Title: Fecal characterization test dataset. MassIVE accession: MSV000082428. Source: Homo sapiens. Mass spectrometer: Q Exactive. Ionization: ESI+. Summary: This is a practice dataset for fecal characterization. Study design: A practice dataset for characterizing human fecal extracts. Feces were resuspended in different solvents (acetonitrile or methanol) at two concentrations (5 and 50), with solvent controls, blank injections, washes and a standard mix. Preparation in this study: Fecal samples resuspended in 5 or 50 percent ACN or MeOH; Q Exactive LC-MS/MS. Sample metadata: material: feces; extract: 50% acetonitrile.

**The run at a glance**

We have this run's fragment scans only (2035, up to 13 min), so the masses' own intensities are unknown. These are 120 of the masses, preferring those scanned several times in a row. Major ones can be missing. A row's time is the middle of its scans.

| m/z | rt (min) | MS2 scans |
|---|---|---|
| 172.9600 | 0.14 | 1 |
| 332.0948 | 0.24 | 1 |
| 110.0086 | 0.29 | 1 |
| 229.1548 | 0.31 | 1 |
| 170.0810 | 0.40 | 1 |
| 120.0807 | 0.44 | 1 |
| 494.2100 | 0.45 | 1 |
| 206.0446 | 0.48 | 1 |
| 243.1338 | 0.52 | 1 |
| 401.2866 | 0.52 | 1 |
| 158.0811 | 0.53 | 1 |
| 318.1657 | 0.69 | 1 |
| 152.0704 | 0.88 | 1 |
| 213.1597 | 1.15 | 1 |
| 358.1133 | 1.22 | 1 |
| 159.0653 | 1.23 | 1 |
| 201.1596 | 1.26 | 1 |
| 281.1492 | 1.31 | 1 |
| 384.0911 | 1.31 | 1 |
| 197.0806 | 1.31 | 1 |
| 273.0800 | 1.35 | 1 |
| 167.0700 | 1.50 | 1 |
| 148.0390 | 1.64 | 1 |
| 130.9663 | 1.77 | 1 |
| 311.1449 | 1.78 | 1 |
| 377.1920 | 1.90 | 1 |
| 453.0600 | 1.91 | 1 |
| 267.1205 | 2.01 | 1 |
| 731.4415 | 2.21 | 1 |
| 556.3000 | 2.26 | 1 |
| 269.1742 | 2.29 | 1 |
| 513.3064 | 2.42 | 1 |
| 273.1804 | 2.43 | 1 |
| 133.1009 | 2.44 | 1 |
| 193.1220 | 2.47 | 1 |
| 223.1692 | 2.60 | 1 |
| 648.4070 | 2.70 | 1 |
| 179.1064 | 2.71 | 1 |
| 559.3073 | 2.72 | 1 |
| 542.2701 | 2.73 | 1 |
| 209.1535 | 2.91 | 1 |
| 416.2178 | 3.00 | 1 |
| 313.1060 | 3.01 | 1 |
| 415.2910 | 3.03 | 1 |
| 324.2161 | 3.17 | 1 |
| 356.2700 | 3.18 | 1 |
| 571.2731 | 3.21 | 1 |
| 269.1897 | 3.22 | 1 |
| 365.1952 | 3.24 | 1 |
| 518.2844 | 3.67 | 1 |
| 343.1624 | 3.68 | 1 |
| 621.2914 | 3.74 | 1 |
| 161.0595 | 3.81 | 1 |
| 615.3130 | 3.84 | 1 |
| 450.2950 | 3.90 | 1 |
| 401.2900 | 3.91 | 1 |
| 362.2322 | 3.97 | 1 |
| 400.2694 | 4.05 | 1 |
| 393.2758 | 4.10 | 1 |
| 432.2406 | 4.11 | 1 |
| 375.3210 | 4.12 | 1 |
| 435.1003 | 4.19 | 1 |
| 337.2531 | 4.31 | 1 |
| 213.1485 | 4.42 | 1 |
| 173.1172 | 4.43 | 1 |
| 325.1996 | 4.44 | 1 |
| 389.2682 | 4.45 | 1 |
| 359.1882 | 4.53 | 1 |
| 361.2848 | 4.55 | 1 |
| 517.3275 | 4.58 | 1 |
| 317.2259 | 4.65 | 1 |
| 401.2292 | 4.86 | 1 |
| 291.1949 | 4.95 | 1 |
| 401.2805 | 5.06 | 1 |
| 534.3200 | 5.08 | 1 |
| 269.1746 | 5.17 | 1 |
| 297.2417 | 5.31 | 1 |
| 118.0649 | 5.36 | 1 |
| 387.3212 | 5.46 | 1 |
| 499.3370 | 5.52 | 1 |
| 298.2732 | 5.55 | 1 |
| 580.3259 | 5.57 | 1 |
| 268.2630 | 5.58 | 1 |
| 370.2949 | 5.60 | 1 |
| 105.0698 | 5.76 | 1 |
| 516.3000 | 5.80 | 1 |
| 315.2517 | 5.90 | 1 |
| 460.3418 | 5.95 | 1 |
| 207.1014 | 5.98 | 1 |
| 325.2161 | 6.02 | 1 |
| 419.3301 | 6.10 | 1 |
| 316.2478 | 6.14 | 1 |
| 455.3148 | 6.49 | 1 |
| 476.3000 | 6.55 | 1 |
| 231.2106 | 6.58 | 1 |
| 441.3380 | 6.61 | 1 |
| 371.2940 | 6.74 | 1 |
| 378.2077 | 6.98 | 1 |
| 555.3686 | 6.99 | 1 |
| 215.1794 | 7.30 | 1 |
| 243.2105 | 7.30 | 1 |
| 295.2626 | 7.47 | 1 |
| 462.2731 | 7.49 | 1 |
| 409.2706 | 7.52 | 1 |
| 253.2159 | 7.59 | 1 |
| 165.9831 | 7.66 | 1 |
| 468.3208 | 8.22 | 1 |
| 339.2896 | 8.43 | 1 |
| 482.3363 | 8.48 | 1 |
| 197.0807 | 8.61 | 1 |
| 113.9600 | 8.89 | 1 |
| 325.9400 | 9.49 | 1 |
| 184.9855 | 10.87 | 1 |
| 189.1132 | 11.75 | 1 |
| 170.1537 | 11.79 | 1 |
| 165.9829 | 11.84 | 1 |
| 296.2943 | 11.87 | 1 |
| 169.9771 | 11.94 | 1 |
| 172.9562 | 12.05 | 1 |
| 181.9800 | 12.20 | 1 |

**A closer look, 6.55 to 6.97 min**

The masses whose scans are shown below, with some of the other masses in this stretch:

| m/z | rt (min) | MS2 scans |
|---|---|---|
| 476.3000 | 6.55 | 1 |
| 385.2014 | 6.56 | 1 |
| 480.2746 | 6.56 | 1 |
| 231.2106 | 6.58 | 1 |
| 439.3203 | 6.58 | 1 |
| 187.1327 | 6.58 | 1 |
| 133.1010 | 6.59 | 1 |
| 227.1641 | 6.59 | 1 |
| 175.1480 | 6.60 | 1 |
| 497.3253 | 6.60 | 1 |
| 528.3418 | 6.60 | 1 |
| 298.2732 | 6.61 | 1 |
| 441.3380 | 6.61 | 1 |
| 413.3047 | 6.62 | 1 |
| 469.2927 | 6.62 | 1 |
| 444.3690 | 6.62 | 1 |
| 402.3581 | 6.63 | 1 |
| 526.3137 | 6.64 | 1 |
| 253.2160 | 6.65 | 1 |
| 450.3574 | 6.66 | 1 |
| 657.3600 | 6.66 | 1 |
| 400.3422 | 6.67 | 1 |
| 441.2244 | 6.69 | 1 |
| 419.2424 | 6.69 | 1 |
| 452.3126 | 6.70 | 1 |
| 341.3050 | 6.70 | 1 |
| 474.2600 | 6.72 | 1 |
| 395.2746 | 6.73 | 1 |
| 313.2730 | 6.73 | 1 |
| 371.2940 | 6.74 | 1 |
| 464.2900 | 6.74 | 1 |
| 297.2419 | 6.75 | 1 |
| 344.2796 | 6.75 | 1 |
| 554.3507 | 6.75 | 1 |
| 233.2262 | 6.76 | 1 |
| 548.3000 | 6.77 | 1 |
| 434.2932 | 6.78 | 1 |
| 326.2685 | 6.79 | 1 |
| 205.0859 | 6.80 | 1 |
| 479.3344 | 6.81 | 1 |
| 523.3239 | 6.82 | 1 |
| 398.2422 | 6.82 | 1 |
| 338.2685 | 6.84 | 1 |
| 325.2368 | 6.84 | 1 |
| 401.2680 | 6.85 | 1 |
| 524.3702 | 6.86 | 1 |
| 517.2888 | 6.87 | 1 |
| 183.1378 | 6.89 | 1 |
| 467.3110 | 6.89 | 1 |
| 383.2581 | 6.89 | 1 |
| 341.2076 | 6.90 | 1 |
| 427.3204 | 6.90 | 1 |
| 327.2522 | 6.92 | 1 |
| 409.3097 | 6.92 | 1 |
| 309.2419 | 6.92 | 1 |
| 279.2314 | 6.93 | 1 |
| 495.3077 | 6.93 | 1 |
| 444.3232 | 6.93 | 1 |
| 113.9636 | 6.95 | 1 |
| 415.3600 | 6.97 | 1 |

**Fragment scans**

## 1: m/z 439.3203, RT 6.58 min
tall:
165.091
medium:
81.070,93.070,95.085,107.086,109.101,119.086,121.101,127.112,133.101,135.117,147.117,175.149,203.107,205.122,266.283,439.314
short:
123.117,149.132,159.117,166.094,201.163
The ion is C29H43O3+. Class: Prenol lipids.
Structure candidates, most likely first:
  CC(=CCCC(C)=CCCC1(C)CCc2c(C)c(O)c(C)c(C)c2O1)CCC=C(CO)CO as [M+H-H2O]+ (15%)
  CC(=CCCC(C)=CCCC1(C)CCc2c(C)c(O)c(C)c(C)c2O1)CCC=C1COC1 as [M+H]+ (4%)
  CC(=CCCC(C)=CCCC(C)(O)CCc1c(C)c(O)c(C)c(C)c1O)CCC=C1COC1 as [M+H-H2O]+ (4%)
  none of these (77%)
Peak assignments:
  81.070: C6H9+
  93.070: C7H9+
  95.085: C7H11+
  107.086: C8H11+
  109.101: C8H13+
  119.086: C9H11+
  121.101: C9H13+
  123.117: C9H15+
  127.112: C8H15O+
  133.101: C10H13+
  135.117: C10H15+
  147.117: C11H15+
  149.132: C11H17+
  159.117: C12H15+
  165.091: C10H13O2+
  175.149: C13H19+
  201.163: C15H21+
  203.107: C13H15O2+
  205.122: C13H17O2+

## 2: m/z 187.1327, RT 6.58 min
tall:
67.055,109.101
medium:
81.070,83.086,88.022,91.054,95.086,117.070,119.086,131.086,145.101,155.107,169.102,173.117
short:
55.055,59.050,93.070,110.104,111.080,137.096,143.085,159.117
Likely formula C10H18O3 ([M+H]+, ion C10H19O3+).
Structure candidates for C10H18O3 [M+H]+, most likely first:
  Methyl 9-oxononanoate, COC(=O)CCCCCCCC=O (33%)
  none of these (67%)
Peak assignments:
  55.055: C4H7+
  67.055: C5H7+
  81.070: C6H9+
  83.086: C6H11+
  91.054: C7H7+
  93.070: C7H9+
  95.086: C7H11+ (loss of C3H8O3)
  109.101: C8H13+ (loss of C2H6O3)
  111.080: C7H11O+ (loss of C3H8O2)
  117.070: C9H9+
  119.086: C9H11+
  137.096: C9H13O+
  155.107: C9H15O2+ (loss of CH4O)
  173.117: C9H17O3+ (loss of CH2)

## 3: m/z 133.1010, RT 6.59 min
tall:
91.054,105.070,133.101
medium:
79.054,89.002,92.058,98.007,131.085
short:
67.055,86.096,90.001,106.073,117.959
The ion is C10H13+.
Peak assignments:
  79.054: C6H7+ (loss of C4H6)
  91.054: C7H7+ (loss of C3H6)
  105.070: C8H9+ (loss of C2H4)
  133.101: precursor

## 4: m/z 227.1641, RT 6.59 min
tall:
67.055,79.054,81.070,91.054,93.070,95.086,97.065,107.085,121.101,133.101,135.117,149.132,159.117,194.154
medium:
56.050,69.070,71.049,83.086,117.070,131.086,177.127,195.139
Likely formula C13H22O3 ([M+H]+, ion C13H23O3+). Class: Fatty Acyls.
Peak assignments:
  67.055: C5H7+
  69.070: C5H9+
  71.049: C4H7O+
  79.054: C6H7+
  81.070: C6H9+
  83.086: C6H11+
  91.054: C7H7+
  93.070: C7H9+
  95.086: C7H11+
  97.065: C6H9O+
  107.085: C8H11+
  117.070: C9H9+
  121.101: C9H13+
  131.086: C10H11+
  133.101: C10H13+
  135.117: C10H15+ (loss of C3H8O3)
  149.132: C11H17+ (loss of C2H6O3)
  159.117: C12H15+
  177.127: C12H17O+

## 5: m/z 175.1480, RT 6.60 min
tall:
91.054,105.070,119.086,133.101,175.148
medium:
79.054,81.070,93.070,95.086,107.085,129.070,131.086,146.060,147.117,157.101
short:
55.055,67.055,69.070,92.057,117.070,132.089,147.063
The ion is C13H19+.
Peak assignments:
  55.055: C4H7+
  67.055: C5H7+
  69.070: C5H9+
  79.054: C6H7+ (loss of C7H12)
  81.070: C6H9+ (loss of C7H10)
  91.054: C7H7+ (loss of C6H12)
  93.070: C7H9+ (loss of C6H10)
  95.086: C7H11+ (loss of C6H8)
  105.070: C8H9+ (loss of C5H10)
  107.085: C8H11+ (loss of C5H8)
  119.086: C9H11+ (loss of C4H8)
  131.086: C10H11+ (loss of C3H8)
  133.101: C10H13+ (loss of C3H6)
  147.117: C11H15+ (loss of C2H4)
  175.148: precursor

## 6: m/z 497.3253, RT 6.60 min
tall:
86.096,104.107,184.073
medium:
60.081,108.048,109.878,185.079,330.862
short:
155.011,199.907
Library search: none. No confident formula. Low-mass fragments fit 104.107 C5H14NO+, 86.096 C5H12N+, 60.081 C3H10N+.

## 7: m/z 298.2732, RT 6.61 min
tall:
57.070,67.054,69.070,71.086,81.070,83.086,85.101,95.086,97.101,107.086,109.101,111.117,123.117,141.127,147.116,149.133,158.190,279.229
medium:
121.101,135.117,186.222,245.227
The ion is C18H36NO2+.
Peak assignments:
  57.070: C4H9+
  67.054: C5H7+
  69.070: C5H9+
  71.086: C5H11+
  81.070: C6H9+
  83.086: C6H11+
  85.101: C6H13+
  95.086: C7H11+
  97.101: C7H13+
  107.086: C8H11+
  109.101: C8H13+
  111.117: C8H15+
  121.101: C9H13+
  123.117: C9H15+
  135.117: C10H15+
  141.127: C9H17O+
  147.116: C11H15+
  149.133: C11H17+
  158.190: C10H24N+
  186.222: C12H28N+
  245.227: C18H29+ (loss of 2 H2O + NH3)

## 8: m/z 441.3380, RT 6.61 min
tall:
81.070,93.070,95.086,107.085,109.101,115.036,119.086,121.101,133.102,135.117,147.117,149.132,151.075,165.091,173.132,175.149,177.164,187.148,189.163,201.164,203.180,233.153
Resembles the [M+H-2H2O]+ spectrum of Obeticholic acid (CCC1C(O)C2C3CCC(C(C)CCC(=O)O)C3(C)CCC2C2(C)CCC(O)CC12, m/z 385.3101); the precursor differs by +C3H4O. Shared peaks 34, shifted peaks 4. Ion formula C29H45O3+. The link is tentative.
Peak assignments:
  81.070: C6H9+
  93.070: C7H9+
  95.086: C7H11+
  107.085: C8H11+
  109.101: C8H13+
  119.086: C9H11+
  121.101: C9H13+
  133.102: C10H13+
  135.117: C10H15+
  147.117: C11H15+
  149.132: C11H17+
  173.132: C13H17+
  175.149: C13H19+
  177.164: C13H21+
  187.148: C14H19+
  189.163: C14H21+
  201.164: C15H21+
  203.180: C15H23+
  233.153: C15H21O2+

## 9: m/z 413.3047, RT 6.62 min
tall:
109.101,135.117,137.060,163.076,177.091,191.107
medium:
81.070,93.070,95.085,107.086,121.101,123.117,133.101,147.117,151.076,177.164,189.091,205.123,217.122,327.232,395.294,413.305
The ion is C27H41O3+. Class: Prenol lipids.
Structure candidates for C27H40O3 [M+H]+, most likely first:
  CC(=CCCC1(C)CCc2cc(O)cc(C)c2O1)CCC=C(C)CCC(=O)C(C)C (18%)
  CC(=CCCC1(C)CCc2cc(O)cc(C)c2O1)CCCC(C)C(=O)C=CC(C)C (9%)
  CC(C)=CC(O)CC(C)=CCCC(C)=CCCC1(C)CCc2cc(O)cc(C)c2O1 (6%)
  CC(=CCCC1(C)CCc2cc(O)cc(C)c2O1)CCC=C(C)CCC1OC1(C)C (5%)
  CC(=CCCC(C)=CCCC(C)=CCCC1(C)CCc2cc(O)cc(C)c2O1)CO (3%)
  none of these (59%)
Peak assignments:
  81.070: C6H9+
  93.070: C7H9+
  95.085: C7H11+
  107.086: C8H11+
  109.101: C8H13+
  121.101: C9H13+
  123.117: C9H15+
  133.101: C10H13+
  135.117: C10H15+
  137.060: C8H9O2+
  147.117: C11H15+
  151.076: C9H11O2+
  163.076: C10H11O2+
  177.091: C11H13O2+
  177.164: C13H21+
  189.091: C12H13O2+
  191.107: C12H15O2+
  205.123: C13H17O2+
  217.122: C14H17O2+
  327.232: C22H31O2+ (loss of C5H10O)
  395.294: C27H39O2+ (loss of H2O)
  413.305: precursor

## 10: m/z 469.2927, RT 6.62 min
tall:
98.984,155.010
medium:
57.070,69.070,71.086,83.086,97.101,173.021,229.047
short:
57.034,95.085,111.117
[M+H]+ of LPG O-16:1, C22H45O8P.
Peak assignments:
  57.034: C3H5O+
  57.070: C4H9+
  69.070: C5H9+
  71.086: C5H11+
  83.086: C6H11+
  97.101: C7H13+
  98.984: H4O4P+
  155.010: C3H8O5P+
  173.021: C3H10O6P+
  229.047: C6H14O7P+

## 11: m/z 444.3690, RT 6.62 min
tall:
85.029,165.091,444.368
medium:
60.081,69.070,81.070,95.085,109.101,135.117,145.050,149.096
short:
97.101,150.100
Fragments are those of a acylcarnitine. Mass fits CAR 18:0;O, C25H49NO5, as [M+H]+.
Peak assignments:
  60.081: C3H10N+
  69.070: C5H9+
  81.070: C6H9+
  85.029: C4H5O2+
  95.085: C7H11+
  97.101: C7H13+
  109.101: C8H13+
  135.117: C10H15+
  145.050: C6H9O4+
  149.096: C10H13O+
  165.091: C10H13O2+
  444.368: precursor

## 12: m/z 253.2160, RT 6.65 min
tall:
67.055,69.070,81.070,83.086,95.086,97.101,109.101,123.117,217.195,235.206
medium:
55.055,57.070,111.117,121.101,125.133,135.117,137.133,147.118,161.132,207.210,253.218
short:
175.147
The ion is C16H29O2+. Class: Fatty Acyls.
Peak assignments:
  55.055: C4H7+
  57.070: C4H9+
  67.055: C5H7+
  69.070: C5H9+
  81.070: C6H9+
  83.086: C6H11+
  95.086: C7H11+
  97.101: C7H13+
  109.101: C8H13+
  111.117: C8H15+
  121.101: C9H13+
  123.117: C9H15+
  125.133: C9H17+
  135.117: C10H15+
  137.133: C10H17+
  207.210: C15H27+ (loss of CH2O2)
  217.195: C16H25+ (loss of 2 H2O)
  235.206: C16H27O+ (loss of H2O)
  253.218: precursor

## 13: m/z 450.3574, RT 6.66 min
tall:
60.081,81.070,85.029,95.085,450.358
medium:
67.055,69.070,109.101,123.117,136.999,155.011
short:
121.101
The ion is C27H48NO4+. Class: Fatty Acyls.
Peak assignments:
  60.081: C3H10N+
  67.055: C5H7+
  69.070: C5H9+
  81.070: C6H9+
  85.029: C4H5O2+
  95.085: C7H11+
  109.101: C8H13+
  123.117: C9H15+
  450.358: precursor

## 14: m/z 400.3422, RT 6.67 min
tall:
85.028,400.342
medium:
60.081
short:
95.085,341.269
The ion is C23H46NO4+. Class: Fatty Acyls.
Peak assignments:
  60.081: C3H10N+
  85.028: C4H5O2+
  341.269: C20H37O4+ (loss of C3H9N)
  400.342: precursor

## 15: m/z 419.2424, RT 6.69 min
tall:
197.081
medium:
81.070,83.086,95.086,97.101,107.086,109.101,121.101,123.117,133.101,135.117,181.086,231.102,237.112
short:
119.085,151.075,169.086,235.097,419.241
The ion is C24H35O6+. Class: Prenol lipids.
Peak assignments:
  81.070: C6H9+
  83.086: C6H11+
  95.086: C7H11+
  97.101: C7H13+
  107.086: C8H11+
  109.101: C8H13+
  119.085: C9H11+
  121.101: C9H13+
  123.117: C9H15+
  133.101: C10H13+
  135.117: C10H15+
  151.075: C9H11O2+
  169.086: C9H13O3+
  181.086: C10H13O3+
  197.081: C10H13O4+
  231.102: C14H15O3+
  237.112: C13H17O4+
  419.241: precursor

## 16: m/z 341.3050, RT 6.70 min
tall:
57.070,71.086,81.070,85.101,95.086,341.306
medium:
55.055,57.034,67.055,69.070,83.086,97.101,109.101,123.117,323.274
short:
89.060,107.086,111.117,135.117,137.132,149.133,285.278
The ion is C21H41O3+. Class: Glycerolipids. May be an in-source fragment.
Peak assignments:
  55.055: C4H7+
  57.034: C3H5O+
  57.070: C4H9+
  67.055: C5H7+
  69.070: C5H9+
  71.086: C5H11+
  81.070: C6H9+
  83.086: C6H11+
  85.101: C6H13+
  95.086: C7H11+
  97.101: C7H13+
  107.086: C8H11+
  109.101: C8H13+
  111.117: C8H15+
  123.117: C9H15+
  135.117: C10H15+
  137.132: C10H17+
  285.278: C18H37O2+ (loss of C3H4O)
  341.306: precursor

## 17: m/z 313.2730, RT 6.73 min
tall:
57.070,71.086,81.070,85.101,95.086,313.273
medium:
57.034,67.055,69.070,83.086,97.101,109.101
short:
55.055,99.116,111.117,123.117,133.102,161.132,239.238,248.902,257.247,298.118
The ion is C19H37O3+. Class: Glycerolipids.
Peak assignments:
  55.055: C4H7+
  57.034: C3H5O+
  57.070: C4H9+
  67.055: C5H7+
  69.070: C5H9+
  71.086: C5H11+
  81.070: C6H9+
  83.086: C6H11+
  85.101: C6H13+
  95.086: C7H11+
  97.101: C7H13+
  99.116: C7H15+
  109.101: C8H13+
  123.117: C9H15+
  133.102: C10H13+
  257.247: C16H33O2+ (loss of C3H4O)
  313.273: precursor

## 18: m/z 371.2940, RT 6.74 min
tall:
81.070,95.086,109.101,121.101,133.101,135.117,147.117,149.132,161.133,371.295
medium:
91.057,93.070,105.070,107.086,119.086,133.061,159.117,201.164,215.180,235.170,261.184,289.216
The ion is C25H39O2+. Class: Steroids and steroid derivatives.
Peak assignments:
  81.070: C6H9+
  93.070: C7H9+
  95.086: C7H11+
  105.070: C8H9+
  107.086: C8H11+
  109.101: C8H13+
  119.086: C9H11+
  121.101: C9H13+
  133.101: C10H13+
  135.117: C10H15+
  147.117: C11H15+
  149.132: C11H17+
  159.117: C12H15+
  161.133: C12H17+
  201.164: C15H21+
  215.180: C16H23+
  235.170: C15H23O2+
  261.184: C17H25O2+
  289.216: C19H29O2+ (loss of C6H10)
  371.295: precursor

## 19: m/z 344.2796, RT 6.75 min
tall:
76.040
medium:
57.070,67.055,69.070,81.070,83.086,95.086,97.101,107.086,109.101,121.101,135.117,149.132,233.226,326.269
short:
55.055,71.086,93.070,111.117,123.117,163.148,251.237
The ion is C19H38NO4+. Class: Carboxylic acids and derivatives.
Peak assignments:
  55.055: C4H7+
  57.070: C4H9+
  67.055: C5H7+
  69.070: C5H9+
  71.086: C5H11+
  76.040: C2H6NO2+
  81.070: C6H9+
  83.086: C6H11+
  93.070: C7H9+
  95.086: C7H11+
  97.101: C7H13+
  107.086: C8H11+
  109.101: C8H13+
  111.117: C8H15+
  121.101: C9H13+
  123.117: C9H15+
  135.117: C10H15+
  149.132: C11H17+
  163.148: C12H19+
  233.226: C17H29+
  326.269: C19H36NO3+ (loss of H2O)

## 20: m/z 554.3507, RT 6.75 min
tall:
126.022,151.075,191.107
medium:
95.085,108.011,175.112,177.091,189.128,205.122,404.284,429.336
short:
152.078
Likely formula C30H51NO6S ([M+H]+, ion C30H52NO6S+). Class: Prenol lipids.
Structure candidates for C30H51NO6S [M+H]+, most likely first:
  Cc1c(O)cc2c(c1C)OC(C)(CCCC(C)CCCC(C)CCCC(C)C(=O)NCCS(=O)(=O)O)CC2 (in silico) (20%)
  none of these (80%)
Peak assignments:
  95.085: C7H11+
  108.011: C2H6NO2S+
  126.022: C2H8NO3S+
  151.075: C9H11O2+
  175.112: C12H15O+
  177.091: C11H13O2+
  189.128: C13H17O+
  191.107: C12H15O2+
  205.122: C13H17O2+
  404.284: C21H42NO4S+
  429.336: C28H45O3+

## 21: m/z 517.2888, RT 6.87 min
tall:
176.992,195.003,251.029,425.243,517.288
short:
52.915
A weak lead: LPG O-18:2, C24H47O8P, [M+Na]+.
Peak assignments:
  176.992: C3H7NaO5P+
  195.003: C3H9NaO6P+
  251.029: C6H13NaO7P+
  425.243: C21H39NaO5P+ (loss of C3H8O3)
  517.288: precursor

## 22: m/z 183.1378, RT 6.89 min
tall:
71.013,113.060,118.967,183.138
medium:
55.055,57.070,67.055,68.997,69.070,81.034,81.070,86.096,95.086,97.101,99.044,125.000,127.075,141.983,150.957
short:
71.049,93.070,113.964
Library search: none. No confident formula. Mass differences fit C4H8 to 127.075. Low-mass fragments fit 127.075 C7H11O2+, 113.060 C6H9O2+, 99.044 C5H7O2+, 97.101 C7H13+, 95.086 C7H11+, 93.070 C7H9+, 81.070 C6H9+, 81.034 C5H5O+, 71.049 C4H7O+, 71.013 C3H3O2+, 69.070 C5H9+, 67.055 C5H7+, 57.070 C4H9+, 55.055 C4H7+.

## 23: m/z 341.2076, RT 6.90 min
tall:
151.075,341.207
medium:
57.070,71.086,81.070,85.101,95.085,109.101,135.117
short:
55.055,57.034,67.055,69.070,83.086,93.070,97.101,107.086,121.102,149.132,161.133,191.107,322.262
Tentatively Perindoprilat, CCCC(NC(C)C(=O)N1C(C(=O)O)CC2CCCCC21)C(=O)O or a related isomer (C17H28N2O5, [M+H]+). This spectrum alone may not be enough to confirm it.
Peak assignments:
  55.055: C4H7+
  57.034: C3H5O+
  57.070: C4H9+
  67.055: C5H7+
  69.070: C5H9+
  71.086: C5H11+
  81.070: C6H9+
  83.086: C6H11+
  85.101: C6H13+
  93.070: C7H9+
  95.085: C7H11+
  97.101: C7H13+
  107.086: C8H11+
  109.101: C8H13+
  121.102: C9H13+
  135.117: C10H15+
  149.132: C11H17+
  151.075: C9H11O2+
  161.133: C12H17+
  191.107: C12H15O2+
  341.207: precursor

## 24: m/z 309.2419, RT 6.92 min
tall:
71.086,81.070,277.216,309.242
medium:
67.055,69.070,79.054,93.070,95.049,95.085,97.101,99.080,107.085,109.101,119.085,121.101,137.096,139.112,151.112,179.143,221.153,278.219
Probably FA 18:3;O methyl ester, C19H32O3, as [M+H]+.
Peak assignments:
  67.055: C5H7+
  69.070: C5H9+
  71.086: C5H11+
  79.054: C6H7+
  81.070: C6H9+
  93.070: C7H9+
  95.049: C6H7O+
  95.085: C7H11+
  97.101: C7H13+
  99.080: C6H11O+
  107.085: C8H11+
  109.101: C8H13+
  119.085: C9H11+
  121.101: C9H13+
  137.096: C9H13O+
  139.112: C9H15O+
  151.112: C10H15O+
  179.143: C12H19O+
  221.153: C14H21O2+ (loss of C5H12O)
  277.216: C18H29O2+ (loss of CH4O)
  309.242: precursor

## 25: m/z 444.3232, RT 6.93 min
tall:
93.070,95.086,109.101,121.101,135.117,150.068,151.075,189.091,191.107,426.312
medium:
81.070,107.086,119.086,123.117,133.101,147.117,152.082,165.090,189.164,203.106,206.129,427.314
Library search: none. Tentative formulas, best first: C24H47NO4P+, score 0.63; C26H42N3O3+, score 0.14. The first would be C24H46NO4P as [M+H]+. Under C24H47NO4P+: assigned ions: 426.312 C24H45NO3P+, 189.164 C14H21+, 147.117 C11H15+, 135.117 C10H15+, 133.101 C10H13+, 123.117 C9H15+, 121.101 C9H13+, 119.086 C9H11+, 109.101 C8H13+, 107.086 C8H11+, 95.086 C7H11+, 93.070 C7H9+, 81.070 C6H9+. Mass differences fit H2O to 426.312.

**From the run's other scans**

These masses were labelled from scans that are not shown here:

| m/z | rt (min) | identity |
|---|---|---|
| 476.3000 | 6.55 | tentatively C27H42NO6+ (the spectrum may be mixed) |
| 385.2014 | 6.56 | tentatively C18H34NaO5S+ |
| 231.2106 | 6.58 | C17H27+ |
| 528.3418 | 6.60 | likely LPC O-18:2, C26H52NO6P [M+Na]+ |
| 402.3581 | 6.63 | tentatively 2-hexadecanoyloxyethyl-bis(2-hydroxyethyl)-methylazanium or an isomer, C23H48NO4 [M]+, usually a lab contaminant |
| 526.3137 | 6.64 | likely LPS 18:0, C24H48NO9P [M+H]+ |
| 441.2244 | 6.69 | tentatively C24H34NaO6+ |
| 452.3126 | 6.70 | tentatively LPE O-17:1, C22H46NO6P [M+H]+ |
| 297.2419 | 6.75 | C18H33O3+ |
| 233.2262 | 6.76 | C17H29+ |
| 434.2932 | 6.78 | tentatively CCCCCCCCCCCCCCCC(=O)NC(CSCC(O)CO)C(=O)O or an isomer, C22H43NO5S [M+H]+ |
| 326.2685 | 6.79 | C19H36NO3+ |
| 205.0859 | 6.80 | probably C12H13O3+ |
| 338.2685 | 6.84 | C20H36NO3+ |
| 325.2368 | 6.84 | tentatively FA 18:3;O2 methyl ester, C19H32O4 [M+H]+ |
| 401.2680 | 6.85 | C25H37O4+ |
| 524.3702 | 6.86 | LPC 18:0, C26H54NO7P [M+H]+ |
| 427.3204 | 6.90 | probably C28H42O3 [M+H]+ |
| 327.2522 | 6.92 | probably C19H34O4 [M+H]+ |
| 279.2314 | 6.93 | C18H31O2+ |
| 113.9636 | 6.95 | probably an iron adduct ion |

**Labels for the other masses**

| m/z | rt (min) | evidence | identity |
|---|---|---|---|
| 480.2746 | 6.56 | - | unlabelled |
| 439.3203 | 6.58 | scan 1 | C29H43O3+ |
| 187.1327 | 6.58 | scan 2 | probably C10H18O3 [M+H]+ |
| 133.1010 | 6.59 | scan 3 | C10H13+ |
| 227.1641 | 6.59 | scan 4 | probably C13H22O3 [M+H]+ |
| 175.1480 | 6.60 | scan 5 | C13H19+ |
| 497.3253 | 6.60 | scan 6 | unlabelled |
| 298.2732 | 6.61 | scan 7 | C18H36NO2+ |
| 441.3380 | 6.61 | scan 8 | C29H45O3+ |
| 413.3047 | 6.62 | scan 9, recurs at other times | C27H41O3+ (perhaps background, or a peak's tail) |
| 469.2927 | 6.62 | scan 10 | LPG O-16:1, C22H45O8P [M+H]+ |
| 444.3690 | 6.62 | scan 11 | CAR 18:0;O, C25H49NO5 [M+H]+ |
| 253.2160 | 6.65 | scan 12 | C16H29O2+ |
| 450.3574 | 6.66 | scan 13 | C27H48NO4+ |
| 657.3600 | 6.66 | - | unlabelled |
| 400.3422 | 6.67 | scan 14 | C23H46NO4+ |
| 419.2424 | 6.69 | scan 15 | C24H35O6+ |
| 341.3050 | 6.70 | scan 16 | C21H41O3+ |
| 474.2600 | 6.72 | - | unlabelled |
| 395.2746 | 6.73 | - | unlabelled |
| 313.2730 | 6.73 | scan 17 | C19H37O3+ |
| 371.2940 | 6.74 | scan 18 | C25H39O2+ |
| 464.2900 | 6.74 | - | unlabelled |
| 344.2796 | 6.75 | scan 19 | C19H38NO4+ |
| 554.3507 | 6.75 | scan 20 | probably C30H51NO6S [M+H]+ |
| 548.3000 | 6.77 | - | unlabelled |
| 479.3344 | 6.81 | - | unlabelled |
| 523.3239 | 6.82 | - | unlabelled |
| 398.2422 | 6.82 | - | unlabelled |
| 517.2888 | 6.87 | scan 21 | tentatively LPG O-18:2, C24H47O8P [M+Na]+ |
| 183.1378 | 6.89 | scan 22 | unlabelled |
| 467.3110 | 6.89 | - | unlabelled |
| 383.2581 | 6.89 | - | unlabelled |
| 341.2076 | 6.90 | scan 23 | tentatively Perindoprilat or an isomer, C17H28N2O5 [M+H]+ |
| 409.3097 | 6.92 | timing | probably [M+H-H2O]+ of the molecule that gives 427.3204 (C28H42O3) |
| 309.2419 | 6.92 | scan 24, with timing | likely FA 18:3;O methyl ester, C19H32O3 [M+H]+, though it may just be [M+H-H2O]+ of the molecule that gives 327.2522 (C19H34O4) |
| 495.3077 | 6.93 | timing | probably [M+H]+ of the molecule that gives 517.2888 (tentatively LPG O-18:2) |
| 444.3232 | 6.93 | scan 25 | unlabelled |
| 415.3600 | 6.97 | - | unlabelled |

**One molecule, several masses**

- At 6.87 min, 2 masses probably come from one molecule, tentatively LPG O-18:2 (C24H47O8P): 517.2888 [M+Na]+ and 495.3077 [M+H]+.
- At 6.90 min, 2 masses probably come from one molecule, C28H42O3: 427.3204 [M+H]+ and 409.3097 [M+H-H2O]+.